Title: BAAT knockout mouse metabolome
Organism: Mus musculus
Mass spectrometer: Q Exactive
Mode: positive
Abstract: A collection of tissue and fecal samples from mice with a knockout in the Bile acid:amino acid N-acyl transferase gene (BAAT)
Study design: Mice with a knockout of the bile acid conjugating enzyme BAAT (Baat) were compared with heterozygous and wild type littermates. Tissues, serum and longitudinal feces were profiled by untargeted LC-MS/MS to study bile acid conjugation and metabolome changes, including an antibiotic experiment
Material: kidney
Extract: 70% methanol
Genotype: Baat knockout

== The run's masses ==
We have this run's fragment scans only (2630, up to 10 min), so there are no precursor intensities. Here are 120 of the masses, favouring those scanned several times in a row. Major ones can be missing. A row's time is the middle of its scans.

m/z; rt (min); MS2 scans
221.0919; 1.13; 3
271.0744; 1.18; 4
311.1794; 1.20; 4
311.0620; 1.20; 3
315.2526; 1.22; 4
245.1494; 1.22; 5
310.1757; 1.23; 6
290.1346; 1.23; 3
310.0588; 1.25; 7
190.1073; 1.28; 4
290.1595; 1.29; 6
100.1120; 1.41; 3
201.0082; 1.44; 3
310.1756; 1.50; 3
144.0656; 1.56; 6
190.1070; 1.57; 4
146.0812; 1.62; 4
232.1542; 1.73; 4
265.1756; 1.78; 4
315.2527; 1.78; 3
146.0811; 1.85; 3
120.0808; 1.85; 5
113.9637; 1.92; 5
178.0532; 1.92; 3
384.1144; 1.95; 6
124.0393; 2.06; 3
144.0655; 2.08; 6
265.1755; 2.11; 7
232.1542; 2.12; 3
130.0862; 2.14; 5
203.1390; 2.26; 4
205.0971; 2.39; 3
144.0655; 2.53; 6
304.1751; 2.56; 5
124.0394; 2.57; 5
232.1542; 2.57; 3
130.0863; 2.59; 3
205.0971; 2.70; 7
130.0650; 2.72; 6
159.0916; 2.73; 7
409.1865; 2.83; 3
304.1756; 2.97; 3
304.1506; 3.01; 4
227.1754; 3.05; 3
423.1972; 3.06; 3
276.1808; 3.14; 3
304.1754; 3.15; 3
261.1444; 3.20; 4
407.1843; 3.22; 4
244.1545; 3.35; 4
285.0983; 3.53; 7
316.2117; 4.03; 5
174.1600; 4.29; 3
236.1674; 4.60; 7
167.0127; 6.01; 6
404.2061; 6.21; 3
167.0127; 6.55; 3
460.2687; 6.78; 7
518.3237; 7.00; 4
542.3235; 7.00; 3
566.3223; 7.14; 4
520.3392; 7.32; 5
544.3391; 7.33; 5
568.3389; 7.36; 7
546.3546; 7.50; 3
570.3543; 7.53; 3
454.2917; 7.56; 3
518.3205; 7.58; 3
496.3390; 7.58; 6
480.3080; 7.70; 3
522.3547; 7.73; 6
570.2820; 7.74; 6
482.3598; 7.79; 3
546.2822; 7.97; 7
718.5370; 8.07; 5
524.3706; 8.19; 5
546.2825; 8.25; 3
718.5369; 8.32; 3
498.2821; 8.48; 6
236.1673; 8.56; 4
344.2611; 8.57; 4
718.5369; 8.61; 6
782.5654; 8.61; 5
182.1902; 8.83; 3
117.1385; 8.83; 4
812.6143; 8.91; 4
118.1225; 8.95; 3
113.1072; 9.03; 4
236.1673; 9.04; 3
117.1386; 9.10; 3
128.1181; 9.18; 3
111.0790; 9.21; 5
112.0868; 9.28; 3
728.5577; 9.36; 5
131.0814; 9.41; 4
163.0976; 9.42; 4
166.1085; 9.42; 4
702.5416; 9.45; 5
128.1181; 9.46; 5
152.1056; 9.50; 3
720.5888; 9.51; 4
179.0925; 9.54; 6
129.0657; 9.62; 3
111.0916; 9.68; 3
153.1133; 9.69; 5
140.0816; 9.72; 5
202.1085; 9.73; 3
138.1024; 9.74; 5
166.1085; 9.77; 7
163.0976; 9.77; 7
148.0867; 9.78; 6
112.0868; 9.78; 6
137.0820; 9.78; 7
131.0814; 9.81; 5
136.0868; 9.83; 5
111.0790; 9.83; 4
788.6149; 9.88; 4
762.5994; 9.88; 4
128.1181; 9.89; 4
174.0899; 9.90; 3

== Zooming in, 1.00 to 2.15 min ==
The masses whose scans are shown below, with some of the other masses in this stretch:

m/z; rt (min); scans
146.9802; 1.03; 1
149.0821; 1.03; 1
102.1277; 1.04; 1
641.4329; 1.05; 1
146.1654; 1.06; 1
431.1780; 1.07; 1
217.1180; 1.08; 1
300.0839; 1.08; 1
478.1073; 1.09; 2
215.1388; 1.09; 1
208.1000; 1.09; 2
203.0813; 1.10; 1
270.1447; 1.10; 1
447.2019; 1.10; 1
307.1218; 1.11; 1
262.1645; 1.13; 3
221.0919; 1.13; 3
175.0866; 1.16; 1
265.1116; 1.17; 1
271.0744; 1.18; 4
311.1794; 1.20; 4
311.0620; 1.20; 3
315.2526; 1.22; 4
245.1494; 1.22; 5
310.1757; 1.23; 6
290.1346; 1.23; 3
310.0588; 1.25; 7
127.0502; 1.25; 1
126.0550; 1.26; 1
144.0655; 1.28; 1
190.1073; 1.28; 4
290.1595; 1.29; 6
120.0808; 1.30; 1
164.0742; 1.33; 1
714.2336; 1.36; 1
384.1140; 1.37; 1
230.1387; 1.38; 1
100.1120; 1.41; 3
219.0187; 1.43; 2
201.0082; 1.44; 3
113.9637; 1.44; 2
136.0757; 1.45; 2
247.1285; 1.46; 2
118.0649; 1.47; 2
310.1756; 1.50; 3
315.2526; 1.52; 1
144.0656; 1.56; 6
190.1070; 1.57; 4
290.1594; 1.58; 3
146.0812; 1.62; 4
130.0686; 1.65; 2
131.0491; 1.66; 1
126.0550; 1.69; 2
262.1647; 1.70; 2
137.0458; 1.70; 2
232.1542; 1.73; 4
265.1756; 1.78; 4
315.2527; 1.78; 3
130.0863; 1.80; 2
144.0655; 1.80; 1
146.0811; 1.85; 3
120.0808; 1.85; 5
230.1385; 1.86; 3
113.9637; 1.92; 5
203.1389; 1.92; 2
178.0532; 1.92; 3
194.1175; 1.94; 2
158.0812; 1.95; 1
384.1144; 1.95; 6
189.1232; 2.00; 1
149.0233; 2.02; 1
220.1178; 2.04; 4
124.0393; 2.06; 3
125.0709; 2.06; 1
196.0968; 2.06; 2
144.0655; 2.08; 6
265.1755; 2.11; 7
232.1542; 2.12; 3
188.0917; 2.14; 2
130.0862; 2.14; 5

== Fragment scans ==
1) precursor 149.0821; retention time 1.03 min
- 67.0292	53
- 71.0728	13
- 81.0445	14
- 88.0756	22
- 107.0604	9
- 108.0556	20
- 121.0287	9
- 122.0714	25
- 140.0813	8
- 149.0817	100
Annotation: Composition C7H9N4+; not identified further.
Peaks: m/z 149.0817 C7H9N4+ (precursor); m/z 122.0714 C6H8N3+ (HCN lost); m/z 108.0556 C5H6N3+ (C2H3N lost); m/z 107.0604 C6H7N2+ (CH2N2 lost); m/z 81.0445 C4H5N2+ (C3H4N2 lost); m/z 67.0292 C3H3N2+ (C4H6N2 lost)

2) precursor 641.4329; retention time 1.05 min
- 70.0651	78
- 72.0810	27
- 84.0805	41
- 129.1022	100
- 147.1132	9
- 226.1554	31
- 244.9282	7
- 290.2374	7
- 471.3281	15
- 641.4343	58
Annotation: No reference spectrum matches. No formula scored well. Small ions: 147.1132 C6H15N2O2+, 129.1022 C6H13N2O+, 84.0805 C5H10N+, 72.0810 C4H10N+, 70.0651 C4H8N+.

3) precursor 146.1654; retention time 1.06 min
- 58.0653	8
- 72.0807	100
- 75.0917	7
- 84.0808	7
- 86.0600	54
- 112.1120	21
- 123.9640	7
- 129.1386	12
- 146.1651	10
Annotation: Best structure, with high confidence: spermidine, NCCCCNCCCN (C7H19N3, [M+H]+). Likely class: Organonitrogen compounds.
Peaks: m/z 146.1651 C7H20N3+ (precursor); m/z 129.1386 C7H17N2+ (NH3 lost); m/z 75.0917 C3H11N2+ (C4H9N lost); m/z 72.0807 C4H10N+ from *CCCCN; m/z 58.0653 C3H8N+ (C4H12N2 lost)
Chance of each structure for C7H19N3 [M+H]+: spermidine, NCCCCNCCCN, p=92%; none of these, p=8%

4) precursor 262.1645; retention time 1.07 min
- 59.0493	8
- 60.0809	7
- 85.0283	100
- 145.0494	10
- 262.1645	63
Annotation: acylcarnitine; CAR 5:0;O; C12H23NO5; [M+H]+.
Peaks: m/z 262.1645 C12H24NO5+ (precursor); m/z 145.0494 C6H9O4+ (C6H15NO lost); m/z 85.0283 C4H5O2+ (C8H19NO3 lost); m/z 60.0809 C3H10N+; m/z 59.0493 C3H7O+

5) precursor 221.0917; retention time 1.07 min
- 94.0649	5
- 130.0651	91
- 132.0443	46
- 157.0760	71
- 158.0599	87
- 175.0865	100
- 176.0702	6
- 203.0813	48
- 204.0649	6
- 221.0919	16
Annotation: Likely formula C11H12N2O3 ([M+H]+, ion C11H13N2O3+).
Peaks: m/z 221.0919 C11H13N2O3+ (precursor); m/z 204.0649 C11H10NO3+ (NH3 lost); m/z 203.0813 C11H11N2O2+ (H2O lost); m/z 176.0702 C10H10NO2+ (CH3NO lost); m/z 175.0865 C10H11N2O+ (CH2O2 lost); m/z 158.0599 C10H8NO+ (CH5NO2 lost); m/z 157.0760 C10H9N2+ (CH2O2 + H2O lost); m/z 132.0443 C8H6NO+ (C3H7NO2 lost); m/z 130.0651 C9H8N+ (C2H5NO3 lost); m/z 94.0649 C6H8N+ (C5H5NO3 lost)
Chance of each structure for C11H12N2O3 [M+H]+: Oxindolylalanine, NC(CC1C(=O)Nc2ccccc21)C(=O)O, p=58%; O=C(O)C1CC2c3ccccc3NOC2N1, p=4%; 2-(3-amino-2-oxo-3,4-dihydro-1H-quinolin-4-yl)acetic acid, NC1C(=O)Nc2ccccc2C1CC(=O)O, p=4%; O=C(O)C1CC2(O)c3ccccc3NC2N1, p=3%; none of these, p=31%

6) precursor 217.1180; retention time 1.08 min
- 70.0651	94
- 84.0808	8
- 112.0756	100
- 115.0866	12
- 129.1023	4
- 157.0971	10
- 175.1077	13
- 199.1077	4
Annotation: Putatively 2,5-Bis(acetylamino)pentanoic acid (C9H16N2O4, [M+H]+): CC(=O)NCCCC(NC(C)=O)C(=O)O. Class: Organic acids and derivatives / Carboxylic acids and derivatives.
Peaks: m/z 199.1077 C9H15N2O3+ (H2O lost); m/z 175.1077 C7H15N2O3+ (C2H2O lost); m/z 157.0971 C7H13N2O2+ (C2H4O2 lost); m/z 129.1023 C6H13N2O+ (C3H4O3 lost); m/z 115.0866 C5H11N2O+ (C4H6O3 lost); m/z 112.0756 C6H10NO+ (C3H7NO3 lost); m/z 84.0808 C5H10N+ (C4H7NO4 lost); m/z 70.0651 C4H8N+ (C5H9NO4 lost)

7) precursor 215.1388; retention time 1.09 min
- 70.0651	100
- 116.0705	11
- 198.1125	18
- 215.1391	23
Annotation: Likely formula C10H18N2O3 ([M+H]+, ion C10H19N2O3+). Likely class: Carboxylic acids and derivatives.
Peaks: m/z 215.1391 C10H19N2O3+ (precursor); m/z 198.1125 C10H16NO3+ (NH3 lost); m/z 116.0705 C5H10NO2+ (C5H9NO lost); m/z 70.0651 C4H8N+ (C6H11NO3 lost)
Chance of each structure for C10H18N2O3 [M+H]+: 1-(5-aminopentanoyl)pyrrolidine-2-carboxylic acid, NCCCCC(=O)N1CCCC1C(=O)O (in silico), p=19%; none of these, p=81%

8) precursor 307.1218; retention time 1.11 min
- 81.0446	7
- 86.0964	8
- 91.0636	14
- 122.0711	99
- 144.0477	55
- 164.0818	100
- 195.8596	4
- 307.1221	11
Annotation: Likely formula C14H19N4O2S ([M]+, ion C14H19N4O2S+). Likely class: Diazines.
Peaks: m/z 307.1221 C14H19N4O2S+ (precursor); m/z 164.0818 C8H10N3O+ (C6H9NOS lost); m/z 144.0477 C6H10NOS+ (C8H9N3O lost); m/z 122.0711 C6H8N3+ (C8H11NO2S lost); m/z 86.0964 C5H12N+; m/z 81.0446 C4H5N2+
Chance of each structure for C14H19N4O2S [M]+: CC(=O)Nc1nc(C)ncc1C[n+]1csc(CCO)c1C (in silico), p=20%; CC(=O)OCCc1sc[n+](Cc2cnc(C)nc2N)c1C, p=9%; CC(=O)Nc1ccc(C[n+]2csc(CCO)c2C)c(N)n1, p=3%; none of these, p=68%

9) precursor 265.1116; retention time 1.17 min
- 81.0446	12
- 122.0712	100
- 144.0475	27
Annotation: Composition C12H17N4OS+; not identified further. Likely class: Diazines.
Peaks: m/z 144.0475 C6H10NOS+ (C6H7N3 lost); m/z 122.0712 C6H8N3+ (C6H9NOS lost); m/z 81.0446 C4H5N2+ (C8H12N2OS lost)

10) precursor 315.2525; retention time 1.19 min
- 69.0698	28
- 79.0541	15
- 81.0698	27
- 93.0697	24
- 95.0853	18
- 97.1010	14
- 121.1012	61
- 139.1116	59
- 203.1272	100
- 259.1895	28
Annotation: Putatively Dibutyl sebacate (C18H34O4, [M+H]+): CCCCOC(=O)CCCCCCCCC(=O)OCCCC.
Peaks: m/z 259.1895 C14H27O4+ from *OC(=O)CCCCCCCCC(=O)OCCCC; m/z 203.1272 C10H19O4+ (C8H16 lost); m/z 139.1116 C9H15O+ (C9H20O3 lost); m/z 121.1012 C9H13+; m/z 97.1010 C7H13+; m/z 95.0853 C7H11+; m/z 93.0697 C7H9+; m/z 81.0698 C6H9+; m/z 79.0541 C6H7+; m/z 69.0698 C5H9+

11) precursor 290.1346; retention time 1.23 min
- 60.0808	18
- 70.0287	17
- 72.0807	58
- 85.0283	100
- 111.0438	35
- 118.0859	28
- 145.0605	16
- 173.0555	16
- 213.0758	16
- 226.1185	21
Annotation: Likely formula C11H19N3O6 ([M+H]+, ion C11H20N3O6+).
Peaks: m/z 226.1185 C10H16N3O3+ (CH2O2 + H2O lost); m/z 213.0758 C10H13O5+ (CH7N3O lost); m/z 173.0555 C6H9N2O4+ (C5H11NO2 lost); m/z 145.0605 C5H9N2O3+ (C6H11NO3 lost); m/z 118.0859 C5H12NO2+ (C6H8N2O4 lost); m/z 111.0438 C6H7O2+ (C5H13N3O4 lost); m/z 85.0283 C4H5O2+; m/z 72.0807 C4H10N+; m/z 70.0287 C3H4NO+; m/z 60.0808 C3H10N+
Chance of each structure for C11H19N3O6 [M+H]+: Asp-Gly-Val, CC(C)C(NC(=O)CNC(=O)C(N)CC(=O)O)C(=O)O, p=8%; CC(C)C(NC(=O)CNC(=O)CC(N)C(=O)O)C(=O)O (in silico), p=3%; none of these, p=89%

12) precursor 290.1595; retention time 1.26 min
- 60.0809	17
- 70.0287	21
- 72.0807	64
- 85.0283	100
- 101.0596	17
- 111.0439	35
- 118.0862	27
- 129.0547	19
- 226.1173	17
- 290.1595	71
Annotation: [M+H]+ of CAR 6:1;O2, C13H23NO6 (rule-based lipid annotation).
Peaks: m/z 290.1595 C13H24NO6+ (precursor); m/z 129.0547 C6H9O3+ (C7H15NO3 lost); m/z 118.0862 C5H12NO2+ (C8H12O4 lost); m/z 111.0439 C6H7O2+ (C7H17NO4 lost); m/z 101.0596 C5H9O2+ (C8H15NO4 lost); m/z 85.0283 C4H5O2+; m/z 72.0807 C4H10N+; m/z 70.0287 C3H4NO+; m/z 60.0809 C3H10N+

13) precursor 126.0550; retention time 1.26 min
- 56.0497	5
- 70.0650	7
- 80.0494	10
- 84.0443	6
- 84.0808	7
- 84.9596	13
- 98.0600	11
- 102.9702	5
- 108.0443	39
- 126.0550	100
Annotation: Composition C6H8NO2+; not identified further.
Peaks: m/z 126.0550 C6H8NO2+ (precursor); m/z 108.0443 C6H6NO+ (H2O lost); m/z 98.0600 C5H8NO+ (CO lost); m/z 84.0443 C4H6NO+ (C2H2O lost); m/z 80.0494 C5H6N+ (CH2O2 lost); m/z 70.0650 C4H8N+ (C2O2 lost); m/z 56.0497 C3H6N+ (C3H2O2 lost)
Chance of each structure for C6H7NO2 [M+H]+: 4-Aminocatechol, Nc1ccc(O)c(O)c1, p=15%; 4-aminobenzene-1,3-diol, Nc1ccc(O)cc1O, p=6%; CC(=O)c1cc[nH]c1O (in silico), p=3%; none of these, p=76%

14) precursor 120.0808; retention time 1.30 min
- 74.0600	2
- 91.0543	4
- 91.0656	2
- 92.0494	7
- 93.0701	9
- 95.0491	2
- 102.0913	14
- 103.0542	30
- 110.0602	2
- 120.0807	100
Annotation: Composition C8H10N+; not identified further. Likely class: Organonitrogen compounds.
Peaks: m/z 120.0807 C8H10N+ (precursor); m/z 103.0542 C8H7+ (NH3 lost); m/z 93.0701 C7H9+ (HCN lost); m/z 92.0494 C6H6N+ (C2H4 lost); m/z 91.0543 C7H7+ (CH3N lost)

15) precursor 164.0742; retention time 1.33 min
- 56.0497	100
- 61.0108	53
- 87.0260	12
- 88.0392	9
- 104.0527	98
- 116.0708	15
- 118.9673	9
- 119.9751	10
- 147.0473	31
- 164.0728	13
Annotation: Level 2: Methionine methyl ester | C6H13NO2S | [M+H]+ | COC(=O)C(N)CCSC. Compound class: Carboxylic acids and derivatives.
Peaks: m/z 164.0728 C6H14NO2S+ (precursor); m/z 147.0473 C6H11O2S+ (NH3 lost); m/z 116.0708 C5H10NO2+ (CH4S lost); m/z 104.0527 C4H10NS+ (C2H4O2 lost); m/z 88.0392 C3H6NO2+ (C3H8S lost); m/z 87.0260 C4H7S+ (C2H7NO2 lost); m/z 61.0108 C2H5S+ (C4H9NO2 lost); m/z 56.0497 C3H6N+ (C3H8O2S lost)

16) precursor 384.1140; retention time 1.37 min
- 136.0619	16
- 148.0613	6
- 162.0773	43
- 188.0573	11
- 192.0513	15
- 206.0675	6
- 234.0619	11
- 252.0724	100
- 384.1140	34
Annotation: S-N6-succinyladenosine, C14H17N5O8, [M+H]+, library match (level 2). SMILES O=C(O)CC(Nc1ncnc2c1ncn2C1OC(CO)C(O)C1O)C(=O)O. Compound class: Nucleosides, nucleotides, and analogues / Purine nucleosides.
Peaks: m/z 384.1140 C14H18N5O8+ (precursor); m/z 252.0724 C9H10N5O4+ from *n1cnc2c(NC(CC(=O)O)C(=O)O)ncnc21; m/z 234.0619 C9H8N5O3+ (C5H10O5 lost); m/z 206.0675 C8H8N5O2+ (C6H10O6 lost); m/z 192.0513 C7H6N5O2+ (C7H12O6 lost); m/z 188.0573 C8H6N5O+ (C6H12O7 lost); m/z 162.0773 C7H8N5+; m/z 136.0619 C5H6N5+ protonated adenine

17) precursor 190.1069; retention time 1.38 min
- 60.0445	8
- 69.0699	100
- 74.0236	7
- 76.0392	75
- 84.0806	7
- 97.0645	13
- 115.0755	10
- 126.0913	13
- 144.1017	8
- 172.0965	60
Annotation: Composition C8H16NO4+; not identified further. Likely class: Carboxylic acids and derivatives.
Peaks: m/z 172.0965 C8H14NO3+ (H2O lost); m/z 144.1017 C7H14NO2+ (CH2O2 lost); m/z 126.0913 C7H12NO+ (CH2O2 + H2O lost); m/z 115.0755 C6H11O2+ (C2H5NO2 lost); m/z 97.0645 C6H9O+ (C2H7NO3 lost); m/z 84.0806 C5H10N+ (C3H6O4 lost); m/z 76.0392 C2H6NO2+ (C6H10O2 lost); m/z 74.0236 C2H4NO2+ (C6H12O2 lost); m/z 69.0699 C5H9+ (C3H7NO4 lost); m/z 60.0445 C2H6NO+ (C6H10O3 lost)

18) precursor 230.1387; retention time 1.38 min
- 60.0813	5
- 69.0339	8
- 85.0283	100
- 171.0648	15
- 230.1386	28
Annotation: Lipid: CAR 4:1 (C11H19NO4, [M+H]+).
Peaks: m/z 230.1386 C11H20NO4+ (precursor); m/z 171.0648 C8H11O4+ (C3H9N lost); m/z 85.0283 C4H5O2+ (C7H15NO2 lost); m/z 69.0339 C4H5O+ (C7H15NO3 lost); m/z 60.0813 C3H10N+ (C8H10O4 lost)

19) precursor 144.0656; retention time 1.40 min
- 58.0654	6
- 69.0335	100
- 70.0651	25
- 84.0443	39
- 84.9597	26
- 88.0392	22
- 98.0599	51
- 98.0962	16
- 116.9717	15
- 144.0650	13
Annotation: Composition C6H10NO3+; not identified further.
Peaks: m/z 144.0650 C6H10NO3+ (precursor); m/z 98.0599 C5H8NO+ (CH2O2 lost); m/z 88.0392 C3H6NO2+ (C3H4O lost); m/z 84.0443 C4H6NO+ (C2H4O2 lost); m/z 70.0651 C4H8N+ (C2H2O3 lost); m/z 69.0335 C4H5O+ (C2H5NO2 lost); m/z 58.0654 C3H8N+ (C3H2O3 lost)

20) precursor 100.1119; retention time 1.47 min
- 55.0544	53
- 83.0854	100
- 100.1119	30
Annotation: Composition C6H14N+; not identified further. Likely class: Organonitrogen compounds.
Peaks: m/z 100.1119 C6H14N+ (precursor); m/z 83.0854 C6H11+ (NH3 lost); m/z 55.0544 C4H7+ (C2H7N lost)

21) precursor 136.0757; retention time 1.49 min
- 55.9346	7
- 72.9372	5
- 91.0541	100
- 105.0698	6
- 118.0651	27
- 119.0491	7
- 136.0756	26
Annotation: Composition C8H10NO+; not identified further. Likely class: Benzene and substituted derivatives.
Peaks: m/z 136.0756 C8H10NO+ (precursor); m/z 119.0491 C8H7O+ (NH3 lost); m/z 118.0651 C8H8N+ (H2O lost); m/z 91.0541 C7H7+ (CH3NO lost)

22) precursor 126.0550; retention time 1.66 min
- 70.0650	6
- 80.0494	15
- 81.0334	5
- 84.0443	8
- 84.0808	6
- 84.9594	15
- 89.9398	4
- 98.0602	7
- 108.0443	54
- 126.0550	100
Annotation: Likely formula C6H7NO2 ([M+H]+, ion C6H8NO2+).
Peaks: m/z 126.0550 C6H8NO2+ (precursor); m/z 108.0443 C6H6NO+ (H2O lost); m/z 98.0602 C5H8NO+ (CO lost); m/z 84.0443 C4H6NO+ (C2H2O lost); m/z 81.0334 C5H5O+ (CH3NO lost); m/z 80.0494 C5H6N+ (CH2O2 lost); m/z 70.0650 C4H8N+ (C2O2 lost)
Chance of each structure for C6H7NO2 [M+H]+: 4-Aminocatechol, Nc1ccc(O)c(O)c1, p=13%; 3-aminobenzene-1,2-diol, Nc1cccc(O)c1O, p=3%; 4-aminobenzene-1,3-diol, Nc1ccc(O)cc1O, p=3%; none of these, p=81%

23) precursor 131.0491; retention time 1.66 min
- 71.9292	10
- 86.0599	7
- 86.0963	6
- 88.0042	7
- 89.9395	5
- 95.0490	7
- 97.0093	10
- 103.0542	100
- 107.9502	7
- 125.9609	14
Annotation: Composition C9H7O+; not identified further.
Peaks: m/z 103.0542 C8H7+ (CO lost)
Chance of each structure for C9H8O2 [M+H-H2O]+: Cinnamic acid, O=C(O)C=Cc1ccccc1, p=37%; none of these, p=63%

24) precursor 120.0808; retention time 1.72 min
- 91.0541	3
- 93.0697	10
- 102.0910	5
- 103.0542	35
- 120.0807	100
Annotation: Composition C8H10N+; not identified further. Likely class: Organonitrogen compounds.
Peaks: m/z 120.0807 C8H10N+ (precursor); m/z 103.0542 C8H7+ (NH3 lost); m/z 93.0697 C7H9+ (HCN lost); m/z 91.0541 C7H7+ (CH3N lost)

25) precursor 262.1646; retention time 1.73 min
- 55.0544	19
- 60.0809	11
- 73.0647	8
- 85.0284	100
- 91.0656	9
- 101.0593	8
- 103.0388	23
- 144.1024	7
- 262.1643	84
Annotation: Fragments are those of a acylcarnitine. Mass fits CAR 5:0;O, C12H23NO5, as [M+H]+.
Peaks: m/z 262.1643 C12H24NO5+ (precursor); m/z 144.1024 C7H14NO2+ (C5H10O3 lost); m/z 103.0388 C4H7O3+ (C8H17NO2 lost); m/z 101.0593 C5H9O2+ (C7H15NO3 lost); m/z 85.0284 C4H5O2+ (C8H19NO3 lost); m/z 73.0647 C4H9O+ (C8H15NO4 lost); m/z 60.0809 C3H10N+; m/z 55.0544 C4H7+

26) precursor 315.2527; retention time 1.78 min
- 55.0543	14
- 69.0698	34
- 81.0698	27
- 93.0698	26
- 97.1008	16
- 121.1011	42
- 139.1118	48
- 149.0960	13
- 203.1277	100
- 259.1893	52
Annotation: Dibutyl sebacate, C18H34O4, [M+H]+, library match (level 2). SMILES CCCCOC(=O)CCCCCCCCC(=O)OCCCC.
Peaks: m/z 259.1893 C14H27O4+ from *OC(=O)CCCCCCCCC(=O)OCCCC; m/z 203.1277 C10H19O4+ (C8H16 lost); m/z 149.0960 C10H13O+; m/z 139.1118 C9H15O+ (C9H20O3 lost); m/z 121.1011 C9H13+; m/z 97.1008 C7H13+; m/z 93.0698 C7H9+; m/z 81.0698 C6H9+; m/z 69.0698 C5H9+; m/z 55.0543 C4H7+

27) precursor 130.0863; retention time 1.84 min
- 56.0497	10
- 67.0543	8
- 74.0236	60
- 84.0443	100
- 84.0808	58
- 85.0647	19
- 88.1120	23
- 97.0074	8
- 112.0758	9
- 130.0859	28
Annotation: Composition C6H12NO2+; not identified further. Likely class: Carboxylic acids and derivatives.
Peaks: m/z 130.0859 C6H12NO2+ (precursor); m/z 112.0758 C6H10NO+ (H2O lost); m/z 85.0647 C5H9O+ (CH3NO lost); m/z 84.0808 C5H10N+ (CH2O2 lost); m/z 84.0443 C4H6NO+ (C2H6O lost); m/z 74.0236 C2H4NO2+ (C4H8 lost); m/z 67.0543 C5H7+ (CH5NO2 lost); m/z 56.0497 C3H6N+ (C3H6O2 lost)
Chance of each structure for C6H13NO3 [M+H-H2O]+: Hydroxyisoleucine, CC(O)C(C)C(N)C(=O)O, p=10%; 2-amino-4-hydroxyhexanoic acid, CCC(O)CC(N)C(=O)O, p=5%; none of these, p=85%

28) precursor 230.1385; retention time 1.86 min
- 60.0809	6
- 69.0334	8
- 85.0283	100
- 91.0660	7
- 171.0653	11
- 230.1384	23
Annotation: Fragments are those of a acylcarnitine. Mass fits CAR 4:1, C11H19NO4, as [M+H]+.
Peaks: m/z 230.1384 C11H20NO4+ (precursor); m/z 171.0653 C8H11O4+ (C3H9N lost); m/z 85.0283 C4H5O2+ (C7H15NO2 lost); m/z 69.0334 C4H5O+ (C7H15NO3 lost); m/z 60.0809 C3H10N+ (C8H10O4 lost)

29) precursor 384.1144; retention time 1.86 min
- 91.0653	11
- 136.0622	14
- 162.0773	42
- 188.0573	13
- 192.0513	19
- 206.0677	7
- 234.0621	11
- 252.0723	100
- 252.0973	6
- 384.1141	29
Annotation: Level 2: S-N6-succinyladenosine | C14H17N5O8 | [M+H]+ | O=C(O)CC(Nc1ncnc2c1ncn2C1OC(CO)C(O)C1O)C(=O)O. Class: Nucleosides, nucleotides, and analogues / Purine nucleosides.
Peaks: m/z 384.1141 C14H18N5O8+ (precursor); m/z 252.0723 C9H10N5O4+ from *n1cnc2c(NC(CC(=O)O)C(=O)O)ncnc21; m/z 234.0621 C9H8N5O3+ (C5H10O5 lost); m/z 206.0677 C8H8N5O2+ (C6H10O6 lost); m/z 192.0513 C7H6N5O2+ (C7H12O6 lost); m/z 188.0573 C8H6N5O+ (C6H12O7 lost); m/z 162.0773 C7H8N5+; m/z 136.0622 C5H6N5+ protonated adenine

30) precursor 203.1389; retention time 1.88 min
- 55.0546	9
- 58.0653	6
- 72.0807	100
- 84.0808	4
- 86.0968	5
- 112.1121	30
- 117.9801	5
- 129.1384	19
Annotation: Composition C9H19N2O3+; not identified further. Likely class: Carboxylic acids and derivatives.
Peaks: m/z 129.1384 C7H17N2+ (C2H2O3 lost); m/z 112.1121 C7H14N+ (C2H5NO3 lost); m/z 86.0968 C5H12N+ (C4H7NO3 lost); m/z 84.0808 C5H10N+ (C4H9NO3 lost); m/z 72.0807 C4H10N+ (C5H9NO3 lost); m/z 58.0653 C3H8N+ (C6H11NO3 lost); m/z 55.0546 C4H7+ (C5H12N2O3 lost)

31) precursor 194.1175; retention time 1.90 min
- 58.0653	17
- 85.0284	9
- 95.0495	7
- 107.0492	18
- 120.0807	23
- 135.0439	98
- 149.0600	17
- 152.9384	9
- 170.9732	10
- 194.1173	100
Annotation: Likely formula C11H15NO2 ([M+H]+, ion C11H16NO2+).
Peaks: m/z 194.1173 C11H16NO2+ (precursor); m/z 149.0600 C9H9O2+ (C2H7N lost); m/z 135.0439 C8H7O2+ (C3H9N lost); m/z 120.0807 C8H10N+ (C3H6O2 lost); m/z 107.0492 C7H7O+ (C4H9NO lost); m/z 95.0495 C6H7O+ (C5H9NO lost); m/z 85.0284 C4H5O2+ (C7H11N lost); m/z 58.0653 C3H8N+ (C8H8O2 lost)

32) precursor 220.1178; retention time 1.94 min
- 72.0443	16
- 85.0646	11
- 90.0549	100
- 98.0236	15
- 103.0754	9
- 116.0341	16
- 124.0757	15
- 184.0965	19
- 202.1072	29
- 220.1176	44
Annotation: Putatively pantothenic acid (C9H17NO5, [M+H]+): CC(C)(CO)C(O)C(=O)NCCC(=O)O.
Peaks: m/z 220.1176 C9H18NO5+ (precursor); m/z 202.1072 C9H16NO4+ (H2O lost); m/z 184.0965 C9H14NO3+ (2 H2O lost); m/z 124.0757 C7H10NO+; m/z 116.0341 C4H6NO3+ from *C(=O)NCCC(=O)O; m/z 103.0754 C5H11O2+ from *C(O)C(C)(C)CO; m/z 98.0236 C4H4NO2+; m/z 90.0549 C3H8NO2+ (C6H10O3 lost); m/z 85.0646 C5H9O+ (C4H9NO4 lost); m/z 72.0443 C3H6NO+ (C6H12O4 lost)

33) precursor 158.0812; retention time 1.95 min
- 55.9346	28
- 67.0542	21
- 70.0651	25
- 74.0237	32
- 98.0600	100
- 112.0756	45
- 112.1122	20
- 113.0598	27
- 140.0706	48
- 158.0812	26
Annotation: Composition C7H12NO3+; not identified further.
Peaks: m/z 158.0812 C7H12NO3+ (precursor); m/z 140.0706 C7H10NO2+ (H2O lost); m/z 113.0598 C6H9O2+ (CH3NO lost); m/z 112.0756 C6H10NO+ (CH2O2 lost); m/z 98.0600 C5H8NO+ (C2H4O2 lost); m/z 74.0237 C2H4NO2+ (C5H8O lost); m/z 70.0651 C4H8N+ (C3H4O3 lost); m/z 67.0542 C5H7+ (C2H5NO3 lost)

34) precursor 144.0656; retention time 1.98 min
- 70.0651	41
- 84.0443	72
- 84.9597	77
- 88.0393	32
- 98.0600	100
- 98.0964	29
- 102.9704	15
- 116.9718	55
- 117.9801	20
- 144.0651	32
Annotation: Composition C6H10NO3+; not identified further. Likely class: Carboxylic acids and derivatives.
Peaks: m/z 144.0651 C6H10NO3+ (precursor); m/z 98.0600 C5H8NO+ (CH2O2 lost); m/z 88.0393 C3H6NO2+ (C3H4O lost); m/z 84.0443 C4H6NO+ (C2H4O2 lost); m/z 70.0651 C4H8N+ (C2H2O3 lost)

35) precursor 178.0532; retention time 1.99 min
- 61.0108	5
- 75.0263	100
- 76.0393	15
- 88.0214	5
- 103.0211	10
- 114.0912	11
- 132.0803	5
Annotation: Likely formula C6H11NO3S ([M+H]+, ion C6H12NO3S+).
Peaks: m/z 114.0912 C6H12NO+ (O2S lost); m/z 103.0211 C4H7OS+ (C2H5NO2 lost); m/z 88.0214 C3H6NS+ (C3H6O3 lost); m/z 76.0393 C2H6NO2+ (C4H6OS lost); m/z 75.0263 C3H7S+ (C3H5NO3 lost); m/z 61.0108 C2H5S+ (C4H7NO3 lost)
Chance of each structure for C6H11NO3S [M+H]+: 2-(3-methylsulfanylpropanoylamino)acetic acid, CSCCC(=O)NCC(=O)O (in silico), p=20%; none of these, p=80%

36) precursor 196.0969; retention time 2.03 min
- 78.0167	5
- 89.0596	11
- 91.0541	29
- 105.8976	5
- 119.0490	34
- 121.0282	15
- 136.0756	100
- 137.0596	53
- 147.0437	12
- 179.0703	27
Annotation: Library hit: Tyrosine methyl ester; C10H13NO3; [M+H]+; O(C)C(=O)C(N)Cc1ccc(O)cc1.
Peaks: m/z 179.0703 C10H11O3+ (NH3 lost); m/z 147.0437 C9H7O2+; m/z 137.0596 C8H9O2+ (C2H5NO lost); m/z 136.0756 C8H10NO+ tyrosine immonium; m/z 121.0282 C7H5O2+ (C3H9NO lost); m/z 119.0490 C8H7O+ (C2H7NO2 lost); m/z 91.0541 C7H7+ benzyl/tropylium

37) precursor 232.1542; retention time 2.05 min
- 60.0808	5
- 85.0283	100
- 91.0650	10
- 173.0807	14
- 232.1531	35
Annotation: [M+H]+ of CAR 4:0, C11H21NO4 (rule-based lipid annotation).
Peaks: m/z 232.1531 C11H22NO4+ (precursor); m/z 173.0807 C8H13O4+ (C3H9N lost); m/z 85.0283 C4H5O2+ (C7H17NO2 lost); m/z 60.0808 C3H10N+ (C8H12O4 lost)

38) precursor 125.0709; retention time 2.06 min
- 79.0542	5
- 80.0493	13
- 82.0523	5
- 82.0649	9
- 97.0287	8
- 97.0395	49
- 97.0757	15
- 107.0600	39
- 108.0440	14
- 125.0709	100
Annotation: Composition C6H9N2O+; not identified further.
Peaks: m/z 125.0709 C6H9N2O+ (precursor); m/z 108.0440 C6H6NO+ (NH3 lost); m/z 107.0600 C6H7N2+ (H2O lost); m/z 97.0757 C5H9N2+ (CO lost); m/z 97.0395 C4H5N2O+ (C2H4 lost); m/z 82.0649 C5H8N+ (HNCO lost); m/z 80.0493 C5H6N+ (CH3NO lost)
Chance of each structure for C6H8N2O [M+H]+: 4-prop-2-enyl-1,3-dihydroimidazol-2-one, C=CCc1c[nH]c(=O)[nH]1, p=6%; 4-prop-2-enyl-1,2-dihydropyrazol-3-one, C=CCc1c[nH][nH]c1=O, p=5%; none of these, p=89%

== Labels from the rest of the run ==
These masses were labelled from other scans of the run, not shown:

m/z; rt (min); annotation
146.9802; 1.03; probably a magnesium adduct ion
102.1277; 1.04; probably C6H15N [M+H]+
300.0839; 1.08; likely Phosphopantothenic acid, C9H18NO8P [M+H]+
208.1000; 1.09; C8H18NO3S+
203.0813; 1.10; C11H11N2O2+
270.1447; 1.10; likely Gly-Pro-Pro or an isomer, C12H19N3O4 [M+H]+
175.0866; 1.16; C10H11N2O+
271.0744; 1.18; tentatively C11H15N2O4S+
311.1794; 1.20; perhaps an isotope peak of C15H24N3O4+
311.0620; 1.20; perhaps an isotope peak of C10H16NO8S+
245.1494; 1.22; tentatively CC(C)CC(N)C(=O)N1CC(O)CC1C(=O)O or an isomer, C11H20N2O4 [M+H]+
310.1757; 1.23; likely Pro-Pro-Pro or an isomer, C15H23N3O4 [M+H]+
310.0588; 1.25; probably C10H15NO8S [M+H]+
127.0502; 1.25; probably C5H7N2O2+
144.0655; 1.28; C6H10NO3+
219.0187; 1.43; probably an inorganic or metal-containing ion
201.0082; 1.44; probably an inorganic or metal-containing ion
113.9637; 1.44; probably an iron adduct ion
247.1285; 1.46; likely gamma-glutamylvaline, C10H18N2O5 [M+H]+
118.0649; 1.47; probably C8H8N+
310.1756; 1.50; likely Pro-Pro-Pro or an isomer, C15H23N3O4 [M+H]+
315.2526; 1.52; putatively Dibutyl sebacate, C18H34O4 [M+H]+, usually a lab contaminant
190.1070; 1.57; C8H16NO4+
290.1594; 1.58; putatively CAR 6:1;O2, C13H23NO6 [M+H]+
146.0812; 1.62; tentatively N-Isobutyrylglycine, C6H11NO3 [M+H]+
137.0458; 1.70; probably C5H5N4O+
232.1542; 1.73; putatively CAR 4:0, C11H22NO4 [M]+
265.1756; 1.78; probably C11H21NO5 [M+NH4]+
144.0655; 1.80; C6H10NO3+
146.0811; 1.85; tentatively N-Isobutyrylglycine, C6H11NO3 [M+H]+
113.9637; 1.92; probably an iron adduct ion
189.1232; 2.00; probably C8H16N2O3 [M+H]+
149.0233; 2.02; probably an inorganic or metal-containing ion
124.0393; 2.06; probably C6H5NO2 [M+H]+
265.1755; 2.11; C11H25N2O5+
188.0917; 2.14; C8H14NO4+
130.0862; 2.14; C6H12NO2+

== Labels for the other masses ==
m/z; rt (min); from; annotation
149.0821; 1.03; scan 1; C7H9N4+
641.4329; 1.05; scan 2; not assigned
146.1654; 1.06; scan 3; spermidine, C7H19N3 [M+H]+
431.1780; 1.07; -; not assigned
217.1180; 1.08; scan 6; putatively 2,5-Bis(acetylamino)pentanoic acid, C9H16N2O4 [M+H]+
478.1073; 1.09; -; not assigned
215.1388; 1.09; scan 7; probably C10H18N2O3 [M+H]+
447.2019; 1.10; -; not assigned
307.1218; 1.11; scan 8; probably C14H19N4O2S [M]+
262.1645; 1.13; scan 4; CAR 5:0;O, C12H23NO5 [M+H]+
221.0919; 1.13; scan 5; probably C11H12N2O3 [M+H]+
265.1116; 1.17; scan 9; C12H17N4OS+
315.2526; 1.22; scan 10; putatively Dibutyl sebacate, C18H34O4 [M+H]+, usually a lab contaminant
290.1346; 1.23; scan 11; probably C11H19N3O6 [M+H]+
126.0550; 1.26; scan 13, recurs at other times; C6H8NO2+ (perhaps background, or a peak's tail)
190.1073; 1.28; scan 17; C8H16NO4+
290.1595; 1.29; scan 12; CAR 6:1;O2, C13H23NO6 [M+H]+
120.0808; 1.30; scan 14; C8H10N+
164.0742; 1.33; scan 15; putatively Methionine methyl ester, C6H13NO2S [M+H]+
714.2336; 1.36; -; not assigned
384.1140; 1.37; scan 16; putatively S-N6-succinyladenosine, C14H17N5O8 [M+H]+
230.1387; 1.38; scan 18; CAR 4:1, C11H19NO4 [M+H]+
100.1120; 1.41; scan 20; C6H14N+
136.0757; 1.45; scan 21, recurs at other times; C8H10NO+ (perhaps background, or a peak's tail)
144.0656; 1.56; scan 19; C6H10NO3+
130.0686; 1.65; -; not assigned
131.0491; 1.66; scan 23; C9H7O+
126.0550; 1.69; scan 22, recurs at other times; probably C6H7NO2 [M+H]+ (perhaps background, or a peak's tail)
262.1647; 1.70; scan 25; CAR 5:0;O, C12H23NO5 [M+H]+
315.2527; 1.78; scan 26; putatively Dibutyl sebacate, C18H34O4 [M+H]+, usually a lab contaminant
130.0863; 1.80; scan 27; C6H12NO2+
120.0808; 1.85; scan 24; C8H10N+
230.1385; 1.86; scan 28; CAR 4:1, C11H19NO4 [M+H]+
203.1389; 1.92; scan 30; C9H19N2O3+
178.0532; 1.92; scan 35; probably C6H11NO3S [M+H]+
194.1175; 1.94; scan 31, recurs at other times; probably C11H15NO2 [M+H]+ (perhaps background, or a peak's tail)
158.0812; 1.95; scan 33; C7H12NO3+
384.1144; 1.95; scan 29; putatively S-N6-succinyladenosine, C14H17N5O8 [M+H]+
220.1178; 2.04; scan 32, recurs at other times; putatively pantothenic acid, C9H17NO5 [M+H]+ (perhaps background, or a peak's tail)
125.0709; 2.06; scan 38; C6H9N2O+
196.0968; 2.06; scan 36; putatively Tyrosine methyl ester, C10H13NO3 [M+H]+
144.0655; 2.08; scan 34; C6H10NO3+
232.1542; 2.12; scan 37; CAR 4:0, C11H21NO4 [M+H]+